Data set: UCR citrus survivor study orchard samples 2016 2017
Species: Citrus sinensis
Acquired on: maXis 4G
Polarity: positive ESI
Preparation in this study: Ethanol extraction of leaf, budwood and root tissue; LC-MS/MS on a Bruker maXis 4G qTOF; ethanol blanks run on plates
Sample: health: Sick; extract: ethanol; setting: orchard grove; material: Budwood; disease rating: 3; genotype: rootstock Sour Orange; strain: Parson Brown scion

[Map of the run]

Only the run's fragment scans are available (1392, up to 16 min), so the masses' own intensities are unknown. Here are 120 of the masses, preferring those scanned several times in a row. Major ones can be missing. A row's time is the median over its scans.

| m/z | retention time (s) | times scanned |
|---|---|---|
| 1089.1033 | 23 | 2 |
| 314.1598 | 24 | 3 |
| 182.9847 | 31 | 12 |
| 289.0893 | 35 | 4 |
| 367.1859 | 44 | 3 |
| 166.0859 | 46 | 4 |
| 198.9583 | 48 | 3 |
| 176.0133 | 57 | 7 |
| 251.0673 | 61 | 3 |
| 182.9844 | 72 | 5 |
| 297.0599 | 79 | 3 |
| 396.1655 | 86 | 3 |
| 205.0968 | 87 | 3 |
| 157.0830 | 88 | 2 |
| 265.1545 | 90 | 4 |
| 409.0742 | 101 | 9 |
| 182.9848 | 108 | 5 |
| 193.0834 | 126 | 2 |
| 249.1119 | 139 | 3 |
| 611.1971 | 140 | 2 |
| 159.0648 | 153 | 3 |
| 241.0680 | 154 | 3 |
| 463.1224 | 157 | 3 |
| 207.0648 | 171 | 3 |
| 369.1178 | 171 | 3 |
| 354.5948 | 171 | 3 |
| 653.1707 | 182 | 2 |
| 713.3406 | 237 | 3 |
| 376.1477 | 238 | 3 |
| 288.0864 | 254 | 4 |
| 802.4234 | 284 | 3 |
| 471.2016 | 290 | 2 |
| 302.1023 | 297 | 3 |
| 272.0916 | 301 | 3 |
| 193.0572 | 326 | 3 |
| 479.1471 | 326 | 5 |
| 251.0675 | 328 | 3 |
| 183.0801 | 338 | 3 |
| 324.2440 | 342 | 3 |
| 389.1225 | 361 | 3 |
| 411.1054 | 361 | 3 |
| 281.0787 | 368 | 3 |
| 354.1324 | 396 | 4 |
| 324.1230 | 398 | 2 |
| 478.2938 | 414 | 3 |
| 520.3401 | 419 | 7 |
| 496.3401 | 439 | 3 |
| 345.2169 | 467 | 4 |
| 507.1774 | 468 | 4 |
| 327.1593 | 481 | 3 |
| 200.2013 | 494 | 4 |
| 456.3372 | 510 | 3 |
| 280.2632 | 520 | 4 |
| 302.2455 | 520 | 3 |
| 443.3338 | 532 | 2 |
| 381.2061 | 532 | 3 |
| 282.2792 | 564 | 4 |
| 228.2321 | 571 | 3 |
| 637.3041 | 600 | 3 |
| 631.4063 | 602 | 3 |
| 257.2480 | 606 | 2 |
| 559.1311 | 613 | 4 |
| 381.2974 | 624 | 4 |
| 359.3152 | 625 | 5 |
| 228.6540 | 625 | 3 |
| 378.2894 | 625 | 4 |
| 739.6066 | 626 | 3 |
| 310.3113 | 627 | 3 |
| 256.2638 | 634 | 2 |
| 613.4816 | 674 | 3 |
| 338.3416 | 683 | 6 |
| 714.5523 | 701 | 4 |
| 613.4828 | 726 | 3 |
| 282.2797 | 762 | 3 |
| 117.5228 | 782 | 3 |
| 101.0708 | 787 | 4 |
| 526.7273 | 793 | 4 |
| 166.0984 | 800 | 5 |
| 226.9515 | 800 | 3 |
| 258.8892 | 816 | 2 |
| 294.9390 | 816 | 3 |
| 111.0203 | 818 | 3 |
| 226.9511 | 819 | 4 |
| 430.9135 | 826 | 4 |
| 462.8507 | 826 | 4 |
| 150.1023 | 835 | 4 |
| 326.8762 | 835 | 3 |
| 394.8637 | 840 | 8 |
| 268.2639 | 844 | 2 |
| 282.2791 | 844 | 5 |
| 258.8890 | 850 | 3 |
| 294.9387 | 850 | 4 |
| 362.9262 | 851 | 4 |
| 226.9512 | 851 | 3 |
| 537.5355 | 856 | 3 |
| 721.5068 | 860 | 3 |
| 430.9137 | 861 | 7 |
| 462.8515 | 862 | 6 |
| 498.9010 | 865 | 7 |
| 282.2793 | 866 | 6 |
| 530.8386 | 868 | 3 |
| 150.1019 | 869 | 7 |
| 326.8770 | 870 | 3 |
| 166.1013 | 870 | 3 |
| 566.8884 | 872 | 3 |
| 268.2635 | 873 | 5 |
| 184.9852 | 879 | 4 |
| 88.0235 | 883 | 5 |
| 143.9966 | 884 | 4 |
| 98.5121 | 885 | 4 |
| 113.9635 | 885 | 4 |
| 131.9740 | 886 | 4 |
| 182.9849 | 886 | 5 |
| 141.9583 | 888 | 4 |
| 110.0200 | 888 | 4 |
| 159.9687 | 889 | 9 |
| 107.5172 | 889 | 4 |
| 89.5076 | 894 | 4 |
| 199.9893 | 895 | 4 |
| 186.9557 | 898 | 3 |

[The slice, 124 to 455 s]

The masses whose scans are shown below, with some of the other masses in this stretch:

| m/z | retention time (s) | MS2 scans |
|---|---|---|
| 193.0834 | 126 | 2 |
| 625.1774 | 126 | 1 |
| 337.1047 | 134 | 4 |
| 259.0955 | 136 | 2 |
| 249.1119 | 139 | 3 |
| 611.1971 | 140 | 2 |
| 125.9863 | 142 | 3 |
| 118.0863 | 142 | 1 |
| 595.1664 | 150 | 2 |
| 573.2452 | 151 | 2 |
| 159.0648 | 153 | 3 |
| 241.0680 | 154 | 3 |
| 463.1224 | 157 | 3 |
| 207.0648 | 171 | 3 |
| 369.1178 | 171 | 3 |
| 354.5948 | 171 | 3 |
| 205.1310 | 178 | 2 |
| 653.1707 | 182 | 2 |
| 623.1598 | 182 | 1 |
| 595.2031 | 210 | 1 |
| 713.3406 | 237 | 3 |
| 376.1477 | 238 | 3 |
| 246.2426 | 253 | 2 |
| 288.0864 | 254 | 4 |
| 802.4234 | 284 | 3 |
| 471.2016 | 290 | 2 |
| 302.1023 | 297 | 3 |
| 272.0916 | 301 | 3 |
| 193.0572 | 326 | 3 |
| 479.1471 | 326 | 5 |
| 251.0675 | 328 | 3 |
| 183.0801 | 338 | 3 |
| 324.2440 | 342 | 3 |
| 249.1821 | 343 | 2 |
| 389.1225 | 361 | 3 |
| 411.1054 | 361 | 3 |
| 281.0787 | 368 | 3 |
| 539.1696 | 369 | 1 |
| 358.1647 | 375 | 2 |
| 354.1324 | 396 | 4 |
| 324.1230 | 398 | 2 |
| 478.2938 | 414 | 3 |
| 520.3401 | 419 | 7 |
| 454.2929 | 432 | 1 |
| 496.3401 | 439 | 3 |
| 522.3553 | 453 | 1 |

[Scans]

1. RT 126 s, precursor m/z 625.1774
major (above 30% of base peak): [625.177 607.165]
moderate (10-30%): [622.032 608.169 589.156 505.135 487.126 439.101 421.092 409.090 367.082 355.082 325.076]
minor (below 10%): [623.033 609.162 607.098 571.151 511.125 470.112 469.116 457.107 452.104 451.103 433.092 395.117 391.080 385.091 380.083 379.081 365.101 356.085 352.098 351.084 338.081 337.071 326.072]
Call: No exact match. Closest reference: 5,7-dihydroxy-3-(4-hydroxyphenyl)-6,8-bis[3,4,5-trihydroxy-6-(hydroxymethyl)oxan-2-yl]chromen-4-one, O=c1c(-c2ccc(O)cc2)coc2c(C3OC(CO)C(O)C(O)C3O)c(O)c(C3OC(CO)C(O)C(O)C3O)c(O)c12 ([M+H]+ 595.1657), shifted by +30.0106 (+CH2O). (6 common, 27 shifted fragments) Ion C28H33O16+, neutral C28H32O16. The link is tentative.
Annotated peaks:
  325.076 C11H17O11+
  337.071 C19H13O6+
  351.084 C20H15O6+
  355.082 C19H15O7+
  365.101 C21H17O6+
  367.082 C20H15O7+
  385.091 C20H17O8+
  395.117 C15H23O12+
  469.116 C17H25O15+
  505.135 C24H25O12+
  589.156 C28H29O14+ (2 H2O lost)
  607.165 C28H31O15+ (H2O lost)
  625.177 C28H33O16+ (precursor)

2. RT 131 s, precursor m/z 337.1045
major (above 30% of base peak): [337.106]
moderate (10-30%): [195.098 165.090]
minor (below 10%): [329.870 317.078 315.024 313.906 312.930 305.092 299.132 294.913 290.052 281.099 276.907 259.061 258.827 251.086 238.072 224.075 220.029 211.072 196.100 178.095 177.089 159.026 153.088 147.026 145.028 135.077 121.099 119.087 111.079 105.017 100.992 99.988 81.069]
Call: Tentative composition C18H18NaO5+.

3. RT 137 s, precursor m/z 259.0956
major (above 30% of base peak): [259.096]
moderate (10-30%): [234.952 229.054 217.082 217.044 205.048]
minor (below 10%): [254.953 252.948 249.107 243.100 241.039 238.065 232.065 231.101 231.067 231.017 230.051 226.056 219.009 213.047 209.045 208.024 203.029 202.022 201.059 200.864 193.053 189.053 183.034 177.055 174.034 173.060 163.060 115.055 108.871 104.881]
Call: Tentative composition C15H15O4+. May be an in-source fragment.

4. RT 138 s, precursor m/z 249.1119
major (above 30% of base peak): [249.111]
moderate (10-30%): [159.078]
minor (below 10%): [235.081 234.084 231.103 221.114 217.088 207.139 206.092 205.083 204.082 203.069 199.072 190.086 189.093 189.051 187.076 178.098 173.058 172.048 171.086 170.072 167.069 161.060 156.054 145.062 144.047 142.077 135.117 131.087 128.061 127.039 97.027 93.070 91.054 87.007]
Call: The ion is C14H17O4+.

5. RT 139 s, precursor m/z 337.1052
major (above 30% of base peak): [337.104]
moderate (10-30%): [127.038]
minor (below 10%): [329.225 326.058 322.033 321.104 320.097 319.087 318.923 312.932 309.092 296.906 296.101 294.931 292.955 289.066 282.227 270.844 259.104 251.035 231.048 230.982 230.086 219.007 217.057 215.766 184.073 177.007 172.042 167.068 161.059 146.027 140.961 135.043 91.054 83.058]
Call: Unknown.

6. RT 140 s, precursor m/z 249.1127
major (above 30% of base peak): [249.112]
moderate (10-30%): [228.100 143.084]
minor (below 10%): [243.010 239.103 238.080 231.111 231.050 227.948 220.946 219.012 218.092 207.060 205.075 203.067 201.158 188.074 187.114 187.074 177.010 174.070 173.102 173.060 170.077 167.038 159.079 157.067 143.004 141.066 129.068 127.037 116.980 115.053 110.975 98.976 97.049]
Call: Tentative composition C14H17O4+. This scan alone may not settle the call.

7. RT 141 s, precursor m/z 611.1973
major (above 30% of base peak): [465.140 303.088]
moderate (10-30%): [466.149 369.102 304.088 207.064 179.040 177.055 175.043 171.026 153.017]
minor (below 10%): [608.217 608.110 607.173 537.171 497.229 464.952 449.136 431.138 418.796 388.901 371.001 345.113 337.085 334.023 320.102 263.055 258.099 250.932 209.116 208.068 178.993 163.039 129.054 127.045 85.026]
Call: Likely Hesperidin, COc1ccc(C2CC(=O)c3c(O)cc(OC4OC(COC5OC(C)C(O)C(O)C5O)C(O)C(O)C4O)cc3O2)cc1O or a close isomer (C28H34O15, [M+H]+).
Annotated peaks:
  129.054 C6H9O3+
  153.017 C7H5O4+
  163.039 C9H7O3+
  177.055 C10H9O3+
  207.064 C11H11O4+
  209.116 C12H17O3+
  263.055 C13H11O6+
  303.088 C16H15O6+
  369.102 C13H21O12+
  431.138 C15H27O14+
  465.140 C22H25O11+
Chance of each structure for C28H34O15 [M+H]+:
  Hesperidin, COc1ccc(C2CC(=O)c3c(O)cc(OC4OC(COC5OC(C)C(O)C(O)C5O)C(O)C(O)C4O)cc3O2)cc1O (0.18)
  COc1ccc(C2CC(=O)c3c(O)cc(OC4OC(C)C(O)C(O)C4OC4OC(CO)C(O)C(O)C4O)cc3O2)cc1O (0.07)
  Clematin, COc1cc(C2CC(=O)c3c(O)cc(OC4OC(COC5OC(C)C(O)C(O)C5O)C(O)C(O)C4O)cc3O2)ccc1O (0.07)
  COc1cc(O)cc(C2CC(=O)c3c(O)cc(OC4OC(CO)C(O)C(O)C4OC4OC(C)C(O)C(O)C4O)cc3O2)c1 (0.04)
  Neohesperidin, COc1ccc(C2CC(=O)c3c(O)cc(OC4OC(CO)C(O)C(O)C4OC4OC(C)C(O)C(O)C4O)cc3O2)cc1O (0.04)
  other (0.60)

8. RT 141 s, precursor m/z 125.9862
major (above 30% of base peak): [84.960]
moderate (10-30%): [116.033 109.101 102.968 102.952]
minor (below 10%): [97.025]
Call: Reads as inorganic or metal-containing ion. This scan alone may not settle the call.

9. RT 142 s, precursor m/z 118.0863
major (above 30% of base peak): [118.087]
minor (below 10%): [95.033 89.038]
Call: The ion is C5H12NO2+. This scan alone may not settle the call.

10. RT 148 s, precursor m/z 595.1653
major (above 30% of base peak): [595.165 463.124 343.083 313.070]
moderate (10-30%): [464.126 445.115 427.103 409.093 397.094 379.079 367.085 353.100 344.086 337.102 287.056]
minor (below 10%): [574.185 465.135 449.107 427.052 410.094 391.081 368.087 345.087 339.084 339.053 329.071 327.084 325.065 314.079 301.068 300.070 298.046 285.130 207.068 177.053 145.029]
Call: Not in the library, but it fragments like Isovitexin 2''-O-arabinoside (O=c1cc(-c2ccc(O)cc2)oc2cc(O)c(C3OC(CO)C(O)C(O)C3OC3OCC(O)C(O)C3O)c(O)c12) offset by +30.0106 = +CH2O. (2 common, 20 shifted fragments) Formula C27H30O15, [M+H]+. The formula is firmer than the structure.
Annotated peaks:
  145.029 C9H5O2+
  301.068 C16H13O6+
  313.070 C17H13O6+
  327.084 C18H15O6+
  339.053 C11H15O12+
  339.084 C19H15O6+
  343.083 C18H15O7+
  353.100 C20H17O6+
  367.085 C13H19O12+
  427.103 C22H19O9+
  463.124 C22H23O11+
  595.165 C27H31O15+ (precursor)

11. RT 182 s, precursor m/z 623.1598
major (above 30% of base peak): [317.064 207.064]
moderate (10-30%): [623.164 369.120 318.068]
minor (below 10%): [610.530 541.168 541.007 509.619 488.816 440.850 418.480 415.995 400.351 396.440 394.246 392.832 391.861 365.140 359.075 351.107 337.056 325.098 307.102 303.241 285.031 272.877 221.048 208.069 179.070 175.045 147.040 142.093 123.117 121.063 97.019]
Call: The ion is C28H31O16+.
Annotated peaks:
  121.063 C8H9O+
  123.117 C9H15+
  179.070 C10H11O3+
  207.064 C11H11O4+
  307.102 C12H19O9+
  317.064 C16H13O7+
  337.056 C15H13O9+
  351.107 C17H19O8+
  359.075 C18H15O8+
  365.140 C22H21O5+
  369.120 C17H21O9+
  623.164 C28H31O16+ (precursor)

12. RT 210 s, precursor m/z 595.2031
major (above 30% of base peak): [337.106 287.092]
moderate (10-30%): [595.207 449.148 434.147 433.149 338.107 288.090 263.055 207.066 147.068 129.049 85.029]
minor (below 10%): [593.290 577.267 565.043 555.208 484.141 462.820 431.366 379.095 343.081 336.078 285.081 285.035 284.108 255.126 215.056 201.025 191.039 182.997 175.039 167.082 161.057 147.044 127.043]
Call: The ion is C28H35O14+. Class: Flavonoids.
Annotated peaks:
  85.029 C4H5O2+
  147.044 C9H7O2+
  175.039 C10H7O3+
  207.066 C11H11O4+
  215.056 C9H11O6+
  263.055 C13H11O6+
  285.081 C9H17O10+
  287.092 C16H15O5+
  337.106 C20H17O5+
  343.081 C18H15O7+
  433.149 C22H25O9+
  449.148 C22H25O10+
  595.207 C28H35O14+ (precursor)

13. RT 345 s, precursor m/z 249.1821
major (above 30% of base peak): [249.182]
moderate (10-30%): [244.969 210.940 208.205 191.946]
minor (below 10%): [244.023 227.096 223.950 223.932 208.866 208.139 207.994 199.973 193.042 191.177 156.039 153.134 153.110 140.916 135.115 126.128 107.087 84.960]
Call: No confident match or formula.

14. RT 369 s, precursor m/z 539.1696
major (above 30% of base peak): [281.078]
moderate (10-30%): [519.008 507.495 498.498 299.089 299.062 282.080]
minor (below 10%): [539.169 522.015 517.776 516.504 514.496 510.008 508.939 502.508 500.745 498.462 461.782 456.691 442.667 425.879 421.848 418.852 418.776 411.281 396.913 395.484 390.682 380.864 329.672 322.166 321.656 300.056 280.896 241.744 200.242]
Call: Tentative composition C30H28NaO8+.

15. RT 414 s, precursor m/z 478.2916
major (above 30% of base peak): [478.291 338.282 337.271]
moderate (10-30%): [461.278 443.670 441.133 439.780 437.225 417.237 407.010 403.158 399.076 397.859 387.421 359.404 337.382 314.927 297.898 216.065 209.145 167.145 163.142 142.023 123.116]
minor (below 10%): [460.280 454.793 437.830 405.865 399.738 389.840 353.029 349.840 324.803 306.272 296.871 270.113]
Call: LPE 18:2, C23H44NO7P, [M+H]+; lysophosphatidylethanolamine by its class-specific fragments. The chain is known only by its carbons and double bonds.
Annotated peaks:
  123.116 C9H15+
  216.065 C12H10NO3+
  337.271 C21H37O3+
  338.282 C17H41NO3P+
  417.237 C21H38O6P+ (C2H7NO lost)
  460.280 C23H43NO6P+ (H2O lost)
  478.291 C23H45NO7P+ (precursor)

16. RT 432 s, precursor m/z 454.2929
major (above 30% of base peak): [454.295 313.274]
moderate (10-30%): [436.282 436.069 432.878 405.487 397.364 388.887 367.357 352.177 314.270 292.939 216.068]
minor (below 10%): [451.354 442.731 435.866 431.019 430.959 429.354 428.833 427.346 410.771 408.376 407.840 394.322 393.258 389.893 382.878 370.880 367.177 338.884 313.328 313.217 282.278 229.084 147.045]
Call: [M+H]+ of LPE 16:0, C21H44NO7P (rule-based lipid annotation). The spectrum gives chain length, not branching or attachment site.
Annotated peaks:
  147.045 C9H7O2+
  282.278 C18H36NO+
  313.274 C19H37O3+
  314.270 C18H36NO3+
  436.282 C21H43NO6P+ (H2O lost)
  454.295 C21H45NO7P+ (precursor)

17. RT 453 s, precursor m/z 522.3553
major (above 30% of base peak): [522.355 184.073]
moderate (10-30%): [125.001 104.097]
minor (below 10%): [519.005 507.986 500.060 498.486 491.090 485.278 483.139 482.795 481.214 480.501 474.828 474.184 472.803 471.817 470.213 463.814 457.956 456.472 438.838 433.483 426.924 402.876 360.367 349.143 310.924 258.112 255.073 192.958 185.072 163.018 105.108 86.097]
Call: The ion is C26H53NO7P+.
Annotated peaks:
  86.097 C5H12N+
  125.001 C2H6O4P+
  184.073 C5H15NO4P+
  522.355 C26H53NO7P+ (precursor)

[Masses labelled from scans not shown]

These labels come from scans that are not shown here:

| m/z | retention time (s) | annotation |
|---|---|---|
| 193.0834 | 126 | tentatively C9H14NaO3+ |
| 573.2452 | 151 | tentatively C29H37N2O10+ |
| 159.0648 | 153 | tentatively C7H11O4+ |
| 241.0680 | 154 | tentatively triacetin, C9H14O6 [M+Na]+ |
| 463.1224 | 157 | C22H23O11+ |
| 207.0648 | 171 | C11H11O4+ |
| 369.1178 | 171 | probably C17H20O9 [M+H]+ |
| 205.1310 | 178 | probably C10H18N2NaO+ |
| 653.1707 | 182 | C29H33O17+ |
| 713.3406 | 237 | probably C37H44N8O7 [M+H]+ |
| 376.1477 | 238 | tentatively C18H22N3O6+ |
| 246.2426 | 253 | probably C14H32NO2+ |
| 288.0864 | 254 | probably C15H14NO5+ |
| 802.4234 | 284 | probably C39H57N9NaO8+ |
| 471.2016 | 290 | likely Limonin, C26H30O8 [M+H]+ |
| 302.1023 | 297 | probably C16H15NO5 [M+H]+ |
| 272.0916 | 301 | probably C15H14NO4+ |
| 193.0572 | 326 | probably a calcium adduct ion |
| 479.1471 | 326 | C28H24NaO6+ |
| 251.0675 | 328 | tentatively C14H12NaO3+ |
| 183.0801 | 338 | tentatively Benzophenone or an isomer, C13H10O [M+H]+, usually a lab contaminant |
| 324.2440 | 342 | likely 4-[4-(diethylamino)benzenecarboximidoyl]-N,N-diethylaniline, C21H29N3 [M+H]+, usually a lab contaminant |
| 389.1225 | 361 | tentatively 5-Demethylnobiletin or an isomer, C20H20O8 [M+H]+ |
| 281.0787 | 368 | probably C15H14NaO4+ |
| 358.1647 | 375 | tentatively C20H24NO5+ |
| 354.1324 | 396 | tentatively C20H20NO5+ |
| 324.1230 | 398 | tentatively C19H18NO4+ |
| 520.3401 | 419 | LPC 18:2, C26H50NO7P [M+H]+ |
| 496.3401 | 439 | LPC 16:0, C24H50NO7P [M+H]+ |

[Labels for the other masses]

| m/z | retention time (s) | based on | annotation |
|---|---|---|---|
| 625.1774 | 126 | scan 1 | probably C28H32O16 [M+H]+ |
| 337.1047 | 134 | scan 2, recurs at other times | tentatively C18H18NaO5+ (perhaps background, or a peak's tail) |
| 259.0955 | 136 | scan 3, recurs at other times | tentatively C15H15O4+ (perhaps background, or a peak's tail) |
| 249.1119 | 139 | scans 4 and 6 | probably C14H17O4+ |
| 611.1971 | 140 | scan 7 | likely Hesperidin or an isomer, C28H34O15 [M+H]+ |
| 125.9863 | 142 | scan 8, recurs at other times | probably an inorganic or metal-containing ion (perhaps background, or a peak's tail) |
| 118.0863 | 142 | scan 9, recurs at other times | probably C5H12NO2+ (perhaps background, or a peak's tail) |
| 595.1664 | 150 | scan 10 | probably C27H30O15 [M+H]+ |
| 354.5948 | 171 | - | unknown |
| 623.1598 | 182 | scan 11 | C28H31O16+ |
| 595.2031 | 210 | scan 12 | C28H35O14+ |
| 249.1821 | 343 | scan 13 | unknown |
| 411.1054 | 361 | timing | probably [M+Na]+ of the molecule that gives 389.1225 (tentatively 5-Demethylnobiletin or an isomer) |
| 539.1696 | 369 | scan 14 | tentatively C30H28NaO8+ |
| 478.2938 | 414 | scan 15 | LPE 18:2, C23H44NO7P [M+H]+ |
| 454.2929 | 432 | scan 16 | LPE 16:0, C21H44NO7P [M+H]+ |
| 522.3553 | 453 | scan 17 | C26H53NO7P+ |

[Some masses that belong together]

- At 361 s, 2 masses probably come from one molecule, tentatively 5-Demethylnobiletin or an isomer (C20H20O8): 389.1225 [M+H]+ and 411.1054 [M+Na]+.